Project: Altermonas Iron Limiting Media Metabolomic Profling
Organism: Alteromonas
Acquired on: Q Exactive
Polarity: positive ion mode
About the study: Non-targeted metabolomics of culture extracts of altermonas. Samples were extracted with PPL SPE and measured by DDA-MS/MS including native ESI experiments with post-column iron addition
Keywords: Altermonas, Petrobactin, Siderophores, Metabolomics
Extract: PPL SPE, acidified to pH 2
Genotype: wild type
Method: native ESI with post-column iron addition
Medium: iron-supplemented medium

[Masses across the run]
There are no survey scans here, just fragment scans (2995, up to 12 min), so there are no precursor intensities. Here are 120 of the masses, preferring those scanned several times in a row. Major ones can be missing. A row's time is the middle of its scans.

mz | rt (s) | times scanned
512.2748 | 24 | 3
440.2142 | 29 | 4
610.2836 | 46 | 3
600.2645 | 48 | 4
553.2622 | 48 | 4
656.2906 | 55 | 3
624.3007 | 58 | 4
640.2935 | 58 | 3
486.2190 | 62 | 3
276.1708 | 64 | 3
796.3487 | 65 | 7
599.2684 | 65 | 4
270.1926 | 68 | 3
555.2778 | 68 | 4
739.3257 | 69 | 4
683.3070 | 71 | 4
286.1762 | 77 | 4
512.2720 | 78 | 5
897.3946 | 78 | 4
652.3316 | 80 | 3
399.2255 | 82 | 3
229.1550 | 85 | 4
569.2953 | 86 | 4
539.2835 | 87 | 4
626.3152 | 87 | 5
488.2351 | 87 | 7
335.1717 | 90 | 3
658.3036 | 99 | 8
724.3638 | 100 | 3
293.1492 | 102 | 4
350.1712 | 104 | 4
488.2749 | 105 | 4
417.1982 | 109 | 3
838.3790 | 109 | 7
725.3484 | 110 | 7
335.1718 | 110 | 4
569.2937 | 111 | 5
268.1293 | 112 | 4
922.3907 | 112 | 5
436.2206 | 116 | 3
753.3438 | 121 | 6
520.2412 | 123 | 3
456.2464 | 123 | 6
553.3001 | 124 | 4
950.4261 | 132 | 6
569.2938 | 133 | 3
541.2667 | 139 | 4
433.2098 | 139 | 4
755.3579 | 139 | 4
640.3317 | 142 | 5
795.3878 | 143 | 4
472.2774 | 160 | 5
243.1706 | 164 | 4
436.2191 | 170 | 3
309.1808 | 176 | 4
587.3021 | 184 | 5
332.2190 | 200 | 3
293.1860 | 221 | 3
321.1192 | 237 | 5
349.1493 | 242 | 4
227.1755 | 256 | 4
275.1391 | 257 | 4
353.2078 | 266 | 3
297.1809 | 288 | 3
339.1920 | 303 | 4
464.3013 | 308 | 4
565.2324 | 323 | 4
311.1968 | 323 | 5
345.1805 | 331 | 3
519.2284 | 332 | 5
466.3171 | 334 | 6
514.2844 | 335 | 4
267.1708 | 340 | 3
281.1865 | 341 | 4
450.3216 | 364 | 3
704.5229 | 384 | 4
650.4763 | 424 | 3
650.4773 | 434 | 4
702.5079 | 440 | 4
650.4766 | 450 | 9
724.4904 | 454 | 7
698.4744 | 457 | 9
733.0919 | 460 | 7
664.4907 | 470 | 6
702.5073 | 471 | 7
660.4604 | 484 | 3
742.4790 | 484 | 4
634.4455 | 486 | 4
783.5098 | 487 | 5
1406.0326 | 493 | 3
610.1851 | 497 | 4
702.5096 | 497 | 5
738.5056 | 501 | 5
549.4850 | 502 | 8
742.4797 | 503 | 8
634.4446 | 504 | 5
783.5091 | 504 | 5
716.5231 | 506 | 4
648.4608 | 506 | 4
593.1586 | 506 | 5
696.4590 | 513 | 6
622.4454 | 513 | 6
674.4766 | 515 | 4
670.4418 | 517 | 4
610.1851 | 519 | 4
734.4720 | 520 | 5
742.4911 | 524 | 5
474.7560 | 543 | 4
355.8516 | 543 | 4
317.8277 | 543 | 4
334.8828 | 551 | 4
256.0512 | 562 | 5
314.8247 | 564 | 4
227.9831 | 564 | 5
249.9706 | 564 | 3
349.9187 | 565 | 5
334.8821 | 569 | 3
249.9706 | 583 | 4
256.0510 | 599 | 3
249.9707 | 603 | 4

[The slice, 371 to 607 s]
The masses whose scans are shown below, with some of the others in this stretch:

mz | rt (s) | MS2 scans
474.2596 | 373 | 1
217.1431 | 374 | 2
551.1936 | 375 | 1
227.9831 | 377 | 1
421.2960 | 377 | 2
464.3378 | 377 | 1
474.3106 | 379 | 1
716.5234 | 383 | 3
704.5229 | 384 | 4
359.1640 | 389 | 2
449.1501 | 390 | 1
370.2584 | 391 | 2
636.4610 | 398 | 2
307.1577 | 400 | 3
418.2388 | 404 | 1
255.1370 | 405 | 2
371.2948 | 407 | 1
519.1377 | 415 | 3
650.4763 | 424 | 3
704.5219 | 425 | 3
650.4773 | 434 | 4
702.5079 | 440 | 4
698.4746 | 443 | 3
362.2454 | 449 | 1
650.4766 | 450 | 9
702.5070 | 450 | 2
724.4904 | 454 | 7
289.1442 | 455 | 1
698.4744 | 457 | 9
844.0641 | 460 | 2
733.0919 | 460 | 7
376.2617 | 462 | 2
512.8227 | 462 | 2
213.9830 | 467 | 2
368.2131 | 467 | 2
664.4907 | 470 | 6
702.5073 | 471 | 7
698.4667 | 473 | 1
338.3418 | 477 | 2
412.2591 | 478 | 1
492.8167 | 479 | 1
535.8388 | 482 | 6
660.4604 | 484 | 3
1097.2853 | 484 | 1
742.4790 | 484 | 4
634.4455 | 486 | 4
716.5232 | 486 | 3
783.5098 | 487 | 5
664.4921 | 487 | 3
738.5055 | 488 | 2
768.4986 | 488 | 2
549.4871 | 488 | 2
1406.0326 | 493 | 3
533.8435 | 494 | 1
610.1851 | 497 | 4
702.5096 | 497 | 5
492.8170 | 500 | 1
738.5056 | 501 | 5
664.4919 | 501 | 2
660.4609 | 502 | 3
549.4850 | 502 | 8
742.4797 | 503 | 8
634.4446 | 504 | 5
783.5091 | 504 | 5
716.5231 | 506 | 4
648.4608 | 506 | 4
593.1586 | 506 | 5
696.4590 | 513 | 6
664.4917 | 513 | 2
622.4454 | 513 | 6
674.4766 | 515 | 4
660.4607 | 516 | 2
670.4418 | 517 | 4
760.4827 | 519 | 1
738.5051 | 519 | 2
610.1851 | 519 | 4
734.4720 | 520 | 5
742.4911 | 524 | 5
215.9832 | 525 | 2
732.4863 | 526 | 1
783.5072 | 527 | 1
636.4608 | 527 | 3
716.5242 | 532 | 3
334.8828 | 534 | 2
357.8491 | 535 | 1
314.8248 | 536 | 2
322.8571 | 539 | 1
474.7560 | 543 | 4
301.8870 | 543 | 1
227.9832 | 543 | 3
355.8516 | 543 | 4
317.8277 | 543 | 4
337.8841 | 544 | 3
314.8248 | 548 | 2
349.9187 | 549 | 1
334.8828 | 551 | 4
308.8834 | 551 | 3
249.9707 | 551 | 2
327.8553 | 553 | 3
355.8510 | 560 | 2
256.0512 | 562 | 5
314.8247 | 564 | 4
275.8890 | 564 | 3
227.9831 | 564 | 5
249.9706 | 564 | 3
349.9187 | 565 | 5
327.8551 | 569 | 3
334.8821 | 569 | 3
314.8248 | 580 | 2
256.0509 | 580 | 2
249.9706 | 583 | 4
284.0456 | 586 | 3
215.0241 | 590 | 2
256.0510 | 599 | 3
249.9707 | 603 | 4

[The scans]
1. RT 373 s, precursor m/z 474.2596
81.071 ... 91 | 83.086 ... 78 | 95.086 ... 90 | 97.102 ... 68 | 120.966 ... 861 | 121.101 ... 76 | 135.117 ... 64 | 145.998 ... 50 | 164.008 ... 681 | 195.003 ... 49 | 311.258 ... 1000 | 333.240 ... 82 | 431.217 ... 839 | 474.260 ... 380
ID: C21H42NNaO7P+; most likely C21H42NO7P as [M+Na]+. No structure assigned. Class: Glycerophospholipids.
Annotated peaks: 474.260 C21H42NNaO7P+ precursor | 431.217 C19H37NaO7P+ (C2H5N lost) | 333.240 C19H34NaO3+ | 311.258 C19H35O3+ | 195.003 C3H9NaO6P+ | 164.008 C2H8NNaO4P+ | 145.998 C2H6NNaO3P+ | 135.117 C10H15+ | 121.101 C9H13+ | 97.102 C7H13+ | 95.086 C7H11+ | 83.086 C6H11+ | 81.071 C6H9+

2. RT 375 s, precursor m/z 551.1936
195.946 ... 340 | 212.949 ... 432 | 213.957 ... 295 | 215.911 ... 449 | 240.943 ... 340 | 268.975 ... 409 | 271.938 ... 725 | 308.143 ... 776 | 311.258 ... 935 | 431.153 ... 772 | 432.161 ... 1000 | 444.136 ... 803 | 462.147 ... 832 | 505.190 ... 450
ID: Unassigned.

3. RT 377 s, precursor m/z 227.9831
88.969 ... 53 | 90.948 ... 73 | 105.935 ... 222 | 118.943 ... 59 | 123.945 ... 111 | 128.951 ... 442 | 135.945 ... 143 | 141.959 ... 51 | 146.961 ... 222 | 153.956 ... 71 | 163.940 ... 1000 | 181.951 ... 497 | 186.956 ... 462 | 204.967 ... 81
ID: Reads as inorganic or metal-containing ion.

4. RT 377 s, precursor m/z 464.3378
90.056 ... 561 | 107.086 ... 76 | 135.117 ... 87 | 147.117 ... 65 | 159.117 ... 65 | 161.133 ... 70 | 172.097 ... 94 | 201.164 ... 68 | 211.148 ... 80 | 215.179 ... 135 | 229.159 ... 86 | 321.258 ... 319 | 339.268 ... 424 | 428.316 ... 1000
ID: [M+H]+, C27H45NO5, CC(NC(=O)CCC(C)C1CCC2C3CCC4CC(O)CCC4(C)C3CC(O)C12C)C(=O)O, Ala-DCA [level 2] Alternative with the same formula: Alanine conjugated chenodeoxycholic acid (CC(NC(=O)CCC(C)C1CCC2C3C(O)CC4CC(O)CCC4(C)C3CCC12C)C(=O)O).
Annotated peaks: 428.316 C27H42NO3+ (2 H2O lost) | 339.268 C24H35O+ | 321.258 C24H33+ | 229.159 C16H21O+ | 215.179 C16H23+ | 211.148 C16H19+ | 201.164 C15H21+ | 172.097 C8H14NO3+ | 161.133 C12H17+ | 159.117 C12H15+ | 147.117 C11H15+ | 135.117 C10H15+ | 107.086 C8H11+ | 90.056 C3H8NO2+

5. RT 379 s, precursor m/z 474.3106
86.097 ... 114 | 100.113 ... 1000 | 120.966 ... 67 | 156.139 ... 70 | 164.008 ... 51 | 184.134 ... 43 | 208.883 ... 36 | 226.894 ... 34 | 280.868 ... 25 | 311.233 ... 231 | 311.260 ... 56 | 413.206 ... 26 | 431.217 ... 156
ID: By mass alone: 156.139 C9H18NO+, 100.113 C6H14N+, 86.097 C5H12N+.

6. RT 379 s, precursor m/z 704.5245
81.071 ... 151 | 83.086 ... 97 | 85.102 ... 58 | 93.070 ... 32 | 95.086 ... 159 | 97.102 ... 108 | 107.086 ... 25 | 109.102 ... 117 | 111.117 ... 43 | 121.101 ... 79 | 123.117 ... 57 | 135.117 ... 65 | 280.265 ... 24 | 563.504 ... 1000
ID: Lipid: PE 33:1 (C38H74NO8P, [M+H]+).
Annotated peaks: 563.504 C36H67O4+ | 135.117 C10H15+ | 123.117 C9H15+ | 121.101 C9H13+ | 111.117 C8H15+ | 109.102 C8H13+ | 97.102 C7H13+ | 95.086 C7H11+ | 85.102 C6H13+ | 83.086 C6H11+ | 81.071 C6H9+

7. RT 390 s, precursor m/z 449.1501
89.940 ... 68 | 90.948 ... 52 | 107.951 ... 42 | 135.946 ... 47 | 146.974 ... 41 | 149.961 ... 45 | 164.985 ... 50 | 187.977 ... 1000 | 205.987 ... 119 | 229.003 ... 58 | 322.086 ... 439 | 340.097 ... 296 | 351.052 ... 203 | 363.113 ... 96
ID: Candidate ion formulas, none certain: C20H25N4O6S+ 0.10.

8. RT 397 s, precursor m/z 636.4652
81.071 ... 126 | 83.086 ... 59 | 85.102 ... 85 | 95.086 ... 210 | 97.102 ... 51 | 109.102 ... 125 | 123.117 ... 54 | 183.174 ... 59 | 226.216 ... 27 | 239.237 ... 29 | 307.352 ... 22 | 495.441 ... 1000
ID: By mass alone: 123.117 C9H15+, 109.102 C8H13+, 97.102 C7H13+, 95.086 C7H11+, 83.086 C6H11+, 81.071 C6H9+. Candidate ion formulas, none certain: C40H62NO5+ 0.12.

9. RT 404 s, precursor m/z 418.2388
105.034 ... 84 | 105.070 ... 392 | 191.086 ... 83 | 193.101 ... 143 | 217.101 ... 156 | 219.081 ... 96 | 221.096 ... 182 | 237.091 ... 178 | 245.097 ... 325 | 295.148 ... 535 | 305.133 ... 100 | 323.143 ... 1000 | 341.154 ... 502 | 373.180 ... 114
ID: Precursor loses C2H7N to 373.180. Candidate ion formulas, none certain: C27H32NO3+ 0.52. If right, neutral C27H31NO3, [M+H]+. Assuming C27H32NO3+: peaks explained: 373.180 C25H25O3+, 341.154 C24H21O2+, 323.143 C24H19O+, 305.133 C24H17+, 245.097 C18H13O+, 237.091 C16H13O2+, 221.096 C16H13O+, 219.081 C16H11O+, 217.101 C17H13+, 193.101 C15H13+, 191.086 C15H11+, 105.070 C8H9+, 105.034 C7H5O+.

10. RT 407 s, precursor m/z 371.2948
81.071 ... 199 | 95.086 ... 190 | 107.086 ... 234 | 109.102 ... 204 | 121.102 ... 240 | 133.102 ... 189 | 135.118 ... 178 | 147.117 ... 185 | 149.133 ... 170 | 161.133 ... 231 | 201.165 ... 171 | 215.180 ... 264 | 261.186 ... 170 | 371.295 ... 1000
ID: [M+H-2H2O]+ of C25H42O4; probably Methyl Deoxycholate, COC(=O)CCC(C)C1CCC2C3CCC4CC(O)CCC4(C)C3CC(O)C12C or a near isomer. Class: Steroids and steroid derivatives.
Candidates, with the chance of each: Methyl Deoxycholate, COC(=O)CCC(C)C1CCC2C3CCC4CC(O)CCC4(C)C3CC(O)C12C as [M+H-2H2O]+ 47% | COC(=O)CCC(C)C1CCC2C3C(O)CC4CC(O)CCC4(C)C3CCC12C as [M+H-2H2O]+ 6% | COC(=O)CCC(C)C1CCC2C3CCC4C=CCCC4(C)C3CC(O)C12C as [M+H-H2O]+ 5% | COC(=O)CCC(C)C1CCC2C3CCC4CC(O)CCC4(C)C3C(O)CC12C as [M+H-2H2O]+ 5% | CC(CCC(=O)O)C1(C)CCC2C3C(O)CC4CC(O)CCC4(C)C3CCC21C as [M+H-2H2O]+ 3% | other 34%
Annotated peaks: 371.295 C25H39O2+ precursor | 261.186 C17H25O2+ | 215.180 C16H23+ | 201.165 C15H21+ | 161.133 C12H17+ | 149.133 C11H17+ | 147.117 C11H15+ | 135.118 C10H15+ | 133.102 C10H13+ | 121.102 C9H13+ | 109.102 C8H13+ | 107.086 C8H11+ | 95.086 C7H11+ | 81.071 C6H9+

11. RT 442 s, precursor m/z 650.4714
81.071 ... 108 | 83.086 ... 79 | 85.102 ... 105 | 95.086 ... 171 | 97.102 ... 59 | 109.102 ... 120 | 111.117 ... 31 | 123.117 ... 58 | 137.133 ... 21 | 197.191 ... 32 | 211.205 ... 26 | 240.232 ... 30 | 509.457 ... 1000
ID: By mass alone: 123.117 C9H15+, 109.102 C8H13+, 97.102 C7H13+, 95.086 C7H11+, 85.102 C6H13+, 83.086 C6H11+, 81.071 C6H9+.

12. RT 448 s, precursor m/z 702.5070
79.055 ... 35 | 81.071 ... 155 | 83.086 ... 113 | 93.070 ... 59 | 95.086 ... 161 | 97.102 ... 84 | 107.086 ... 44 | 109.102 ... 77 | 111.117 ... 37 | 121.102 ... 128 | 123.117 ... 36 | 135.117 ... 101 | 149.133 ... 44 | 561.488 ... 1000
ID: Level 3: PE 33:2 | C38H72NO8P | [M+H]+.
Annotated peaks: 561.488 C36H65O4+ | 149.133 C11H17+ | 135.117 C10H15+ | 121.102 C9H13+ | 109.102 C8H13+ | 107.086 C8H11+ | 97.102 C7H13+ | 95.086 C7H11+ | 93.070 C7H9+ | 83.086 C6H11+ | 81.071 C6H9+

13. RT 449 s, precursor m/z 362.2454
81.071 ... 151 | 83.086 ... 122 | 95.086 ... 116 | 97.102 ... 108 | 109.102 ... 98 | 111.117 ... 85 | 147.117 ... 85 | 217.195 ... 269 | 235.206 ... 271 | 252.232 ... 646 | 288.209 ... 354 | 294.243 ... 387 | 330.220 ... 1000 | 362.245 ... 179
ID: Precursor loses CH4O to 330.220. By mass alone: 147.117 C11H15+, 111.117 C8H15+, 109.102 C8H13+, 97.102 C7H13+, 95.086 C7H11+, 83.086 C6H11+, 81.071 C6H9+. Candidate ion formulas, none certain: C18H37NO4P+ 0.21.

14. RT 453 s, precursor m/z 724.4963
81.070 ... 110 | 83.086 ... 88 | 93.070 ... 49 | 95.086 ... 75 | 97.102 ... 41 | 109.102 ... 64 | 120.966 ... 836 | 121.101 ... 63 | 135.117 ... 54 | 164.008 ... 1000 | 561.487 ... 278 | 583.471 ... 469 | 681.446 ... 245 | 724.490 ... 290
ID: Comes out with scan 12, and the two masses fit one molecule, C38H72NO8P, as [M+H]+ there and [M+Na]+ here. From this scan alone: By mass alone: 135.117 C10H15+, 121.101 C9H13+, 109.102 C8H13+, 95.086 C7H11+, 83.086 C6H11+, 81.070 C6H9+.

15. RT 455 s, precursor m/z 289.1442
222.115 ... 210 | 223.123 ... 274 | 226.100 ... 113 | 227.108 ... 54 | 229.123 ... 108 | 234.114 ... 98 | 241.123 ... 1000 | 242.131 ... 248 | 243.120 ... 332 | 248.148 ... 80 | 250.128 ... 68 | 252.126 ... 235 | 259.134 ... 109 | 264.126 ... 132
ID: Likely calcium adduct ion: CaC11H25N2O4+.

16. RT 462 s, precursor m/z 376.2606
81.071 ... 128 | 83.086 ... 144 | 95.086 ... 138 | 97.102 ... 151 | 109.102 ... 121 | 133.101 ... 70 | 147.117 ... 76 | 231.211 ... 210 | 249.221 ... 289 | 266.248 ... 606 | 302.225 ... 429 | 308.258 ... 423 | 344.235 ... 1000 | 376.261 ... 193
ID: C20H39ClNO3+; most likely C20H38ClNO3 as [M+H]+. No structure assigned.
Annotated peaks: 376.261 C20H39ClNO3+ precursor | 344.235 C19H35ClNO2+ (CH4O lost) | 308.258 C19H34NO2+ | 302.225 C17H33ClNO+ (C3H6O2 lost) | 266.248 C17H32NO+ | 249.221 C17H29O+ | 231.211 C17H27+ | 147.117 C11H15+ | 133.101 C10H13+ | 109.102 C8H13+ | 97.102 C7H13+ | 95.086 C7H11+ | 83.086 C6H11+ | 81.071 C6H9+

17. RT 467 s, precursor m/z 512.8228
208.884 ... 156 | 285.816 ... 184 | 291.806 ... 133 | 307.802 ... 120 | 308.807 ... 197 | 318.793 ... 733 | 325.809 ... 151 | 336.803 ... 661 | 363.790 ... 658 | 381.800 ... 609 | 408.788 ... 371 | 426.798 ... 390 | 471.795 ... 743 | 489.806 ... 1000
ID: Reads as inorganic or metal-containing ion.

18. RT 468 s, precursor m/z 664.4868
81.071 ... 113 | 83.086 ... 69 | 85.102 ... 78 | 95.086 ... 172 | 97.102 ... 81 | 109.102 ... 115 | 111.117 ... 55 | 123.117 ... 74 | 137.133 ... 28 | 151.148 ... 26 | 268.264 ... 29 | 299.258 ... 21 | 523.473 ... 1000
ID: By mass alone: 123.117 C9H15+, 111.117 C8H15+, 109.102 C8H13+, 97.102 C7H13+, 95.086 C7H11+, 85.102 C6H13+, 83.086 C6H11+, 81.071 C6H9+.

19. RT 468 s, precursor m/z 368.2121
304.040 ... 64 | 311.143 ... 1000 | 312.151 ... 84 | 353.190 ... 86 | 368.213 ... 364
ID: Candidate ion formulas, none certain: C25H26N3+ 0.89.

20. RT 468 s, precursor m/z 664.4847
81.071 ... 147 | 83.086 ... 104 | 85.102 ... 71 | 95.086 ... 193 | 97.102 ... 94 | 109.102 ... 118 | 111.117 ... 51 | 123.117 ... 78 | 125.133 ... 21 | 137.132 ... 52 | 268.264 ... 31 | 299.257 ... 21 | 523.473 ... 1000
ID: By mass alone: 137.132 C10H17+, 123.117 C9H15+, 111.117 C8H15+, 109.102 C8H13+, 97.102 C7H13+, 95.086 C7H11+, 85.102 C6H13+, 83.086 C6H11+, 81.071 C6H9+. Candidate ion formulas, none certain: C35H70NO8S+ 0.12.

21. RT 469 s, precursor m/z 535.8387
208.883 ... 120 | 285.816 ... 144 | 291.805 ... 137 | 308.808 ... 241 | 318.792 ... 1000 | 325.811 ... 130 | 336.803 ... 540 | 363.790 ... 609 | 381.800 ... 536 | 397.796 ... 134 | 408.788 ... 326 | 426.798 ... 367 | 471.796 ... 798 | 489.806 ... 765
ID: Reads as inorganic or metal-containing ion.

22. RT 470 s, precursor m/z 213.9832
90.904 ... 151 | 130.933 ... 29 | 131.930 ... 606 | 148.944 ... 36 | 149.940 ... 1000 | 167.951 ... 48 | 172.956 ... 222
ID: Reads as inorganic or metal-containing ion.

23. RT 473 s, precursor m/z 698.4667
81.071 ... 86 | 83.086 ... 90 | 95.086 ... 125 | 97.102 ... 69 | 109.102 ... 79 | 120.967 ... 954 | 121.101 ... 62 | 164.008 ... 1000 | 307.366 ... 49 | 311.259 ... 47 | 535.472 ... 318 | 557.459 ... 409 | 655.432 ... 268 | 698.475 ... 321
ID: By mass alone: 121.101 C9H13+, 109.102 C8H13+, 97.102 C7H13+, 95.086 C7H11+, 83.086 C6H11+, 81.071 C6H9+.

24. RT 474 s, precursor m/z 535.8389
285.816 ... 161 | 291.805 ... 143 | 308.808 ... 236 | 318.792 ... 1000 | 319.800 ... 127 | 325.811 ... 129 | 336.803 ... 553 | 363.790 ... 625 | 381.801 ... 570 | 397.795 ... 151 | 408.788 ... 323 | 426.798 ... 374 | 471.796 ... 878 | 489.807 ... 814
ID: Reads as inorganic or metal-containing ion.

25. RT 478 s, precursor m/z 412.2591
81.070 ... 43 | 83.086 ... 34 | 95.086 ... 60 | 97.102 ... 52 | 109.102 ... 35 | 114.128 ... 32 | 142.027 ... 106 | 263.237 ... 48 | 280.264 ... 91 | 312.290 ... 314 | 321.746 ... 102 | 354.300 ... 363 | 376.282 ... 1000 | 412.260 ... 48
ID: Tentatively Columbamide J, CCCCCCC(Cl)CCCCC=CCCC(=O)N(C)C(CO)COC or a related isomer (C21H40ClNO3, [M+Na]+).
Candidates for C21H40ClNO3 [M+Na]+, with the chance of each: Columbamide J, CCCCCCC(Cl)CCCCC=CCCC(=O)N(C)C(CO)COC 42% | other 58%
Annotated peaks: 412.260 C21H40ClNNaO3+ precursor | 376.282 C21H39NNaO3+ (HCl lost) | 354.300 C21H40NO3+ (ClNa lost) | 312.290 C19H38NO2+ (C2H2ClNaO lost) | 280.264 C18H34NO+ | 263.237 C18H31O+ | 97.102 C7H13+ | 95.086 C7H11+ | 81.070 C6H9+

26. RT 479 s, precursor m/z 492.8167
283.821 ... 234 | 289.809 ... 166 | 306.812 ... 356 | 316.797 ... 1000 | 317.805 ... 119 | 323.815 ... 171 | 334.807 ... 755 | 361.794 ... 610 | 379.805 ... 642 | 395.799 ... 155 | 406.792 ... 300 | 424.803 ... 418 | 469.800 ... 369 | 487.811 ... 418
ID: Reads as inorganic or metal-containing ion.

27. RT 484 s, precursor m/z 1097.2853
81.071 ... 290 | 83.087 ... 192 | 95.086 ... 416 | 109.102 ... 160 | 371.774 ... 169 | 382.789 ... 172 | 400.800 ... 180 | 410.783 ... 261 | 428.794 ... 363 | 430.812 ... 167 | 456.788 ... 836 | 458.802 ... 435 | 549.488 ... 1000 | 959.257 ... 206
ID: By mass alone: 95.086 C7H11+, 81.071 C6H9+.

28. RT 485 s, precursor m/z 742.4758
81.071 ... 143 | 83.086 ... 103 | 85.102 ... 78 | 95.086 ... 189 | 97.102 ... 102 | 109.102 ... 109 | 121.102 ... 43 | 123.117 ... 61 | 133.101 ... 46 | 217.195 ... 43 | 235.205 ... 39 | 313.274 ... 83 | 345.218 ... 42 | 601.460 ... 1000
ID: By mass alone: 123.117 C9H15+, 109.102 C8H13+, 97.102 C7H13+, 95.086 C7H11+, 85.102 C6H13+, 83.086 C6H11+, 81.071 C6H9+.

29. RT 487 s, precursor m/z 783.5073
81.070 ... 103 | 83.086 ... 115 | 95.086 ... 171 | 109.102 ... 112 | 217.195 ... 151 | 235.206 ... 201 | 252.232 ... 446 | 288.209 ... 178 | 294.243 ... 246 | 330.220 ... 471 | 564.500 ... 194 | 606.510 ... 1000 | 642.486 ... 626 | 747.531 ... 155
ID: Precursor loses HCl to 747.531, C2H8NO4P to 642.486. By mass alone: 109.102 C8H13+, 95.086 C7H11+, 83.086 C6H11+, 81.070 C6H9+.

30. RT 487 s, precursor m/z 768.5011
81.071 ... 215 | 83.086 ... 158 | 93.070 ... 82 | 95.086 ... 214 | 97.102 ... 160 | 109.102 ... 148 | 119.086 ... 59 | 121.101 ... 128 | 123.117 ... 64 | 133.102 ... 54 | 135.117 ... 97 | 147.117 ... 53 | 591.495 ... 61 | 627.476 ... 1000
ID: By mass alone: 147.117 C11H15+, 135.117 C10H15+, 133.102 C10H13+, 123.117 C9H15+, 121.101 C9H13+, 119.086 C9H11+, 109.102 C8H13+, 97.102 C7H13+, 95.086 C7H11+, 93.070 C7H9+, 83.086 C6H11+, 81.071 C6H9+.

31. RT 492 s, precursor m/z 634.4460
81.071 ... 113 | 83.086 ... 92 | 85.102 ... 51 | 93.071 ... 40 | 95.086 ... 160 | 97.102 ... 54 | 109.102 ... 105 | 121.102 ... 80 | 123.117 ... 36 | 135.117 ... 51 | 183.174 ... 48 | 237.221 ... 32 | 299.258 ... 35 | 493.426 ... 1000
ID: Lipid: PE 28:1 (C33H64NO8P, [M+H]+).
Annotated peaks: 493.426 C31H57O4+ | 183.174 C12H23O+ | 135.117 C10H15+ | 121.102 C9H13+ | 109.102 C8H13+ | 97.102 C7H13+ | 95.086 C7H11+ | 85.102 C6H13+ | 83.086 C6H11+ | 81.071 C6H9+

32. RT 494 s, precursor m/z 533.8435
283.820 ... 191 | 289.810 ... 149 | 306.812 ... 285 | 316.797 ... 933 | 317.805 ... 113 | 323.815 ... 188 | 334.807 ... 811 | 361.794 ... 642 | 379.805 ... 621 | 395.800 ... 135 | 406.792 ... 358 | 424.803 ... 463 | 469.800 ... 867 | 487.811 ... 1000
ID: Reads as inorganic or metal-containing ion.

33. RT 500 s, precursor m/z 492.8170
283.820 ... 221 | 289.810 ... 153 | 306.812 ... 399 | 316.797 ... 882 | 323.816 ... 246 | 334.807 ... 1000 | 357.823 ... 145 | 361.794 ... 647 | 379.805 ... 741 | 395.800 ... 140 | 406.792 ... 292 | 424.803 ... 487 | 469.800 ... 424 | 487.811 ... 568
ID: Reads as inorganic or metal-containing ion.

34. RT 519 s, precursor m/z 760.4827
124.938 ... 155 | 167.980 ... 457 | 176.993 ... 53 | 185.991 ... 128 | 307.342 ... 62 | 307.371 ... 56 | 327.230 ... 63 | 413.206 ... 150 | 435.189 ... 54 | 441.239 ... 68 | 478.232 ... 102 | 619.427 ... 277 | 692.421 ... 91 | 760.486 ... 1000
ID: Precursor loses C5H8 to 692.421.

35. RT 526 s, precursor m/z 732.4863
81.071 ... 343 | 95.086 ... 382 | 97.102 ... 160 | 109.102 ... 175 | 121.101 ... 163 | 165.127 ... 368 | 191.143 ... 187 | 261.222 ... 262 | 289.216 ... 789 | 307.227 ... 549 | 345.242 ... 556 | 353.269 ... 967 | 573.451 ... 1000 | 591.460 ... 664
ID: By mass alone: 165.127 C11H17O+, 121.101 C9H13+, 109.102 C8H13+, 97.102 C7H13+, 95.086 C7H11+, 81.071 C6H9+.

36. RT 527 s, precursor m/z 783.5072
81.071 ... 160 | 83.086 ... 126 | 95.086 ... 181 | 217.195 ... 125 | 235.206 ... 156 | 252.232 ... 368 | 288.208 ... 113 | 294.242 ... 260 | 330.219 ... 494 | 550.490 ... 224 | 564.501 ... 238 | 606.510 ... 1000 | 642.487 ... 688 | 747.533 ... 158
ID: Precursor loses C2H8NO4P to 642.487. By mass alone: 95.086 C7H11+, 83.086 C6H11+, 81.071 C6H9+.

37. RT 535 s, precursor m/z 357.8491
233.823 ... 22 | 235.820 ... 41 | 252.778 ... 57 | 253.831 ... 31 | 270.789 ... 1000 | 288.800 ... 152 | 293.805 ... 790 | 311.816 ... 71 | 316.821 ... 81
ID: Reads as inorganic or metal-containing ion.

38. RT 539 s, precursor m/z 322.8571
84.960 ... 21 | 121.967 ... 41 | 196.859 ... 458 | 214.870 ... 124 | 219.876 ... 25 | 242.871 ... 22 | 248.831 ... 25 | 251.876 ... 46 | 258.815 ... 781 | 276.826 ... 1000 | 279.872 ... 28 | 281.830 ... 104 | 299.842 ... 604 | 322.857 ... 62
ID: Reads as inorganic or metal-containing ion.

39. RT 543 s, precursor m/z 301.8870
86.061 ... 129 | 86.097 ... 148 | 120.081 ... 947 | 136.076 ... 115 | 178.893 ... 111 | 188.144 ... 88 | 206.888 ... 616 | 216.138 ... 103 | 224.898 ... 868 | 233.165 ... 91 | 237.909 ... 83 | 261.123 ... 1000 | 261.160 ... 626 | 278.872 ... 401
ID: By mass alone: 86.097 C5H12N+, 86.061 C4H8NO+.

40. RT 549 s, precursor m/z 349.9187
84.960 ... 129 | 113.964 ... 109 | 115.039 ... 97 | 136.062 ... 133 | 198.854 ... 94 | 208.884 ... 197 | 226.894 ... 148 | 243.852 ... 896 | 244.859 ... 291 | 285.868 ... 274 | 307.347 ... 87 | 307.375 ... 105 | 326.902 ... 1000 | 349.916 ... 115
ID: Reads as inorganic or metal-containing ion.

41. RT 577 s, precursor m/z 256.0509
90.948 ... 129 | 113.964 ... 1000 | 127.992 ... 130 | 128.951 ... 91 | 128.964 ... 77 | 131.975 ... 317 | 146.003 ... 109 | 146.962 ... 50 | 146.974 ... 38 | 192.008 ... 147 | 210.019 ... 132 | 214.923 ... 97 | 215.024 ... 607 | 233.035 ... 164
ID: Likely iron adduct ion: FeC9H16N2O3+.

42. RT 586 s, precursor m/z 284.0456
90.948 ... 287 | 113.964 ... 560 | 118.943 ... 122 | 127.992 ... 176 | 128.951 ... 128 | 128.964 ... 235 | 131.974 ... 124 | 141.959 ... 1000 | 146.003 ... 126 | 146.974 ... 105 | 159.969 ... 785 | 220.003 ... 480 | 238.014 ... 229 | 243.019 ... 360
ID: Reads as inorganic or metal-containing ion.

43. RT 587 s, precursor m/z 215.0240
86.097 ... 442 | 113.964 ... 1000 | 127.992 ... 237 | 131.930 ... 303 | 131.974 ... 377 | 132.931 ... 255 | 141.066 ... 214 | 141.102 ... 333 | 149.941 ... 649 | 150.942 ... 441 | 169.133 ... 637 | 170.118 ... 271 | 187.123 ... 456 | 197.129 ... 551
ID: Unknown.

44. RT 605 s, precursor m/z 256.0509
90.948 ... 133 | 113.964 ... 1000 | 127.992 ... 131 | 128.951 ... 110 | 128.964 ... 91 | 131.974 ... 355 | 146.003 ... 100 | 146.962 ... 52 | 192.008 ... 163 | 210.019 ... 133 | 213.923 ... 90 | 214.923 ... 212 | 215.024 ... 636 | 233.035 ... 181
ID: Likely iron adduct ion: FeC9H16N2O3+.

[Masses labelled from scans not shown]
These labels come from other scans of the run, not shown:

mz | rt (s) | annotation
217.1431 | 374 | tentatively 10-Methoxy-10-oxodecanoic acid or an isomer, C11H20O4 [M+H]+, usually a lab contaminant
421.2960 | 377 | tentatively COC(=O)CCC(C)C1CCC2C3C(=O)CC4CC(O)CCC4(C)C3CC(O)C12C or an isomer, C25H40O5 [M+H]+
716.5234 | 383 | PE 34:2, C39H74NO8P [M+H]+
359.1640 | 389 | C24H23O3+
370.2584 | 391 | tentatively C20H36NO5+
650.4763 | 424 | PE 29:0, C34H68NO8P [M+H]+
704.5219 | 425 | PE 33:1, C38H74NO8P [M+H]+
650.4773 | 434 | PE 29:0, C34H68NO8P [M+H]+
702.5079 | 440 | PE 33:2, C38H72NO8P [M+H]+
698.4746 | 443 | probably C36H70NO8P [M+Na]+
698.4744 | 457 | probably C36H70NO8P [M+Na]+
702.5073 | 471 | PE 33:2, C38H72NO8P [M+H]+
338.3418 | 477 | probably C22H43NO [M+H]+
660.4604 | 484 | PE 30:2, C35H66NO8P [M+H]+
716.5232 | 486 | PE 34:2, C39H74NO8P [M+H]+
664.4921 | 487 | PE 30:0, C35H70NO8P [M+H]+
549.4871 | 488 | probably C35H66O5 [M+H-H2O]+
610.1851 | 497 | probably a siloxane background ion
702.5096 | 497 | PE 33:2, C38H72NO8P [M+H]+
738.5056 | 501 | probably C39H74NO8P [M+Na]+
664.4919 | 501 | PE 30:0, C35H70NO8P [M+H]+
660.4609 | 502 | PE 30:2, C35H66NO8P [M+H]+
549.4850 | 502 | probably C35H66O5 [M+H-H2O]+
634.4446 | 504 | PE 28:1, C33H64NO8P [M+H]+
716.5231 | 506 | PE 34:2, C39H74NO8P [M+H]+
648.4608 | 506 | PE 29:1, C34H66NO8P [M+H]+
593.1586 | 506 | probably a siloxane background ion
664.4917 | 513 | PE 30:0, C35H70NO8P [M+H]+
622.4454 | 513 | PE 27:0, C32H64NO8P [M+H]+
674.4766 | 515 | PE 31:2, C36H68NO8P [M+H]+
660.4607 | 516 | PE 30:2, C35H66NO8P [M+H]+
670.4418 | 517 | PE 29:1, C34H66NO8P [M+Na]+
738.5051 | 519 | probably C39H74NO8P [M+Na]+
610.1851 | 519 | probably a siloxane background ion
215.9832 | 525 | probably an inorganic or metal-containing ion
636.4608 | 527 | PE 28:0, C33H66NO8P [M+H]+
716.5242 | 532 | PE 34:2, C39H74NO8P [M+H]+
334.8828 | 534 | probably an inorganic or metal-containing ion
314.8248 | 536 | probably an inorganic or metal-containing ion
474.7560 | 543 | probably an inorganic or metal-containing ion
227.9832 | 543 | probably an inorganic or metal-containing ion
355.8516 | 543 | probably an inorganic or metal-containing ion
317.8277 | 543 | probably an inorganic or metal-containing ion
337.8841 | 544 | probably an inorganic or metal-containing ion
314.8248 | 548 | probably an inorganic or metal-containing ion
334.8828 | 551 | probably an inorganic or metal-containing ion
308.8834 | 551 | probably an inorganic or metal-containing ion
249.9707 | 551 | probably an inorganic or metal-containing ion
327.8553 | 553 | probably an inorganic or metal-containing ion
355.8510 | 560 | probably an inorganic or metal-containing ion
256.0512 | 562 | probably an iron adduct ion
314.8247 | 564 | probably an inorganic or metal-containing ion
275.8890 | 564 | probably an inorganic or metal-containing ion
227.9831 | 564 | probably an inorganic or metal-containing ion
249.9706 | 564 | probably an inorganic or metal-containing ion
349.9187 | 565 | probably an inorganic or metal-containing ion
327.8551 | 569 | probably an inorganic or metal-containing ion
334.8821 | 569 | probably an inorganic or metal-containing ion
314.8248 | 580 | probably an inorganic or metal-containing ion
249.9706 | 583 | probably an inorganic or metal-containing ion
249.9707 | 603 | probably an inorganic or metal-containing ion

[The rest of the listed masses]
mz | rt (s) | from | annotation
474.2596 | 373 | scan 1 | probably C21H42NO7P [M+Na]+
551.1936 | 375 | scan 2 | unassigned
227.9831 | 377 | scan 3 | probably an inorganic or metal-containing ion
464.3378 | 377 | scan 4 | putatively Ala-DCA or an isomer, C27H45NO5 [M+H]+
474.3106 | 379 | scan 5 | unassigned
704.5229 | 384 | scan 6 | PE 33:1, C38H74NO8P [M+H]+
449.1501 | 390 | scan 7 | unassigned
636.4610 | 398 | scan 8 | unassigned
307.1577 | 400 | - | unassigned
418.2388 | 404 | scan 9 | unassigned
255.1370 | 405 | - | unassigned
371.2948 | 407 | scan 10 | likely Methyl Deoxycholate or an isomer, C25H42O4 [M+H-2H2O]+
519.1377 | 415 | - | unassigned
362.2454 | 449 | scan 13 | unassigned
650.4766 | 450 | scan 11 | unassigned
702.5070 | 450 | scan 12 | PE 33:2, C38H72NO8P [M+H]+
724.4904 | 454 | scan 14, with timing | probably [M+Na]+ of the molecule that gives 702.5070 (PE 33:2)
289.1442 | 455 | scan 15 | probably a calcium adduct ion
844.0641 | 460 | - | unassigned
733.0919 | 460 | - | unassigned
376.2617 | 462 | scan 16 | probably C20H38ClNO3 [M+H]+
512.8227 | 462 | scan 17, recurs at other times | probably an inorganic or metal-containing ion (perhaps background, or a peak's tail)
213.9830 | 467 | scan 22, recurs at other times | probably an inorganic or metal-containing ion (perhaps background, or a peak's tail)
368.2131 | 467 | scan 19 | unassigned
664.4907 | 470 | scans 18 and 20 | unassigned
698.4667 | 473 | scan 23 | unassigned
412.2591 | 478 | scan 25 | tentatively Columbamide J or an isomer, C21H40ClNO3 [M+Na]+
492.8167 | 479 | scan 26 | probably an inorganic or metal-containing ion
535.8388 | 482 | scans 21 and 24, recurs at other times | probably an inorganic or metal-containing ion (perhaps background, or a peak's tail)
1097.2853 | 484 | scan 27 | unassigned
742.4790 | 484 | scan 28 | unassigned
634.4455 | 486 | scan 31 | PE 28:1, C33H64NO8P [M+H]+
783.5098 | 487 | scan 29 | unassigned
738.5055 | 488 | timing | probably [M+Na]+ of the molecule that gives 716.5232 (PE 34:2)
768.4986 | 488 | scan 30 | unassigned
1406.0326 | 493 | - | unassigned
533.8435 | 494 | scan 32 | probably an inorganic or metal-containing ion
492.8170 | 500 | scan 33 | probably an inorganic or metal-containing ion
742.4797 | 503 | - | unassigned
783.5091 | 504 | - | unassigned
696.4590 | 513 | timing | probably [M+Na]+ of the molecule that gives 674.4766 (PE 31:2)
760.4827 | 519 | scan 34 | unassigned
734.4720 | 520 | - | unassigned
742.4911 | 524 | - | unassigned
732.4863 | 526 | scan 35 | unassigned
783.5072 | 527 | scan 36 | unassigned
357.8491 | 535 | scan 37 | probably an inorganic or metal-containing ion
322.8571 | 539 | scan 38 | probably an inorganic or metal-containing ion
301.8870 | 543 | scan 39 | unassigned
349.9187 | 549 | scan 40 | probably an inorganic or metal-containing ion
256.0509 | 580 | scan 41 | probably an iron adduct ion
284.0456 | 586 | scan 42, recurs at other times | probably an inorganic or metal-containing ion (perhaps background, or a peak's tail)
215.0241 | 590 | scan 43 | unassigned
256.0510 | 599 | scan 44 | probably an iron adduct ion

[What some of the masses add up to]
- At 450 s, 2 masses probably come from one molecule, PE 33:2 (C38H72NO8P): 702.5070 [M+H]+ and 724.4904 [M+Na]+.
- At 486 s, 2 masses probably come from one molecule, PE 34:2 (C39H74NO8P): 716.5232 [M+H]+ and 738.5055 [M+Na]+.
- At 515 s, 2 masses probably come from one molecule, PE 31:2 (C36H68NO8P): 674.4766 [M+H]+ and 696.4590 [M+Na]+.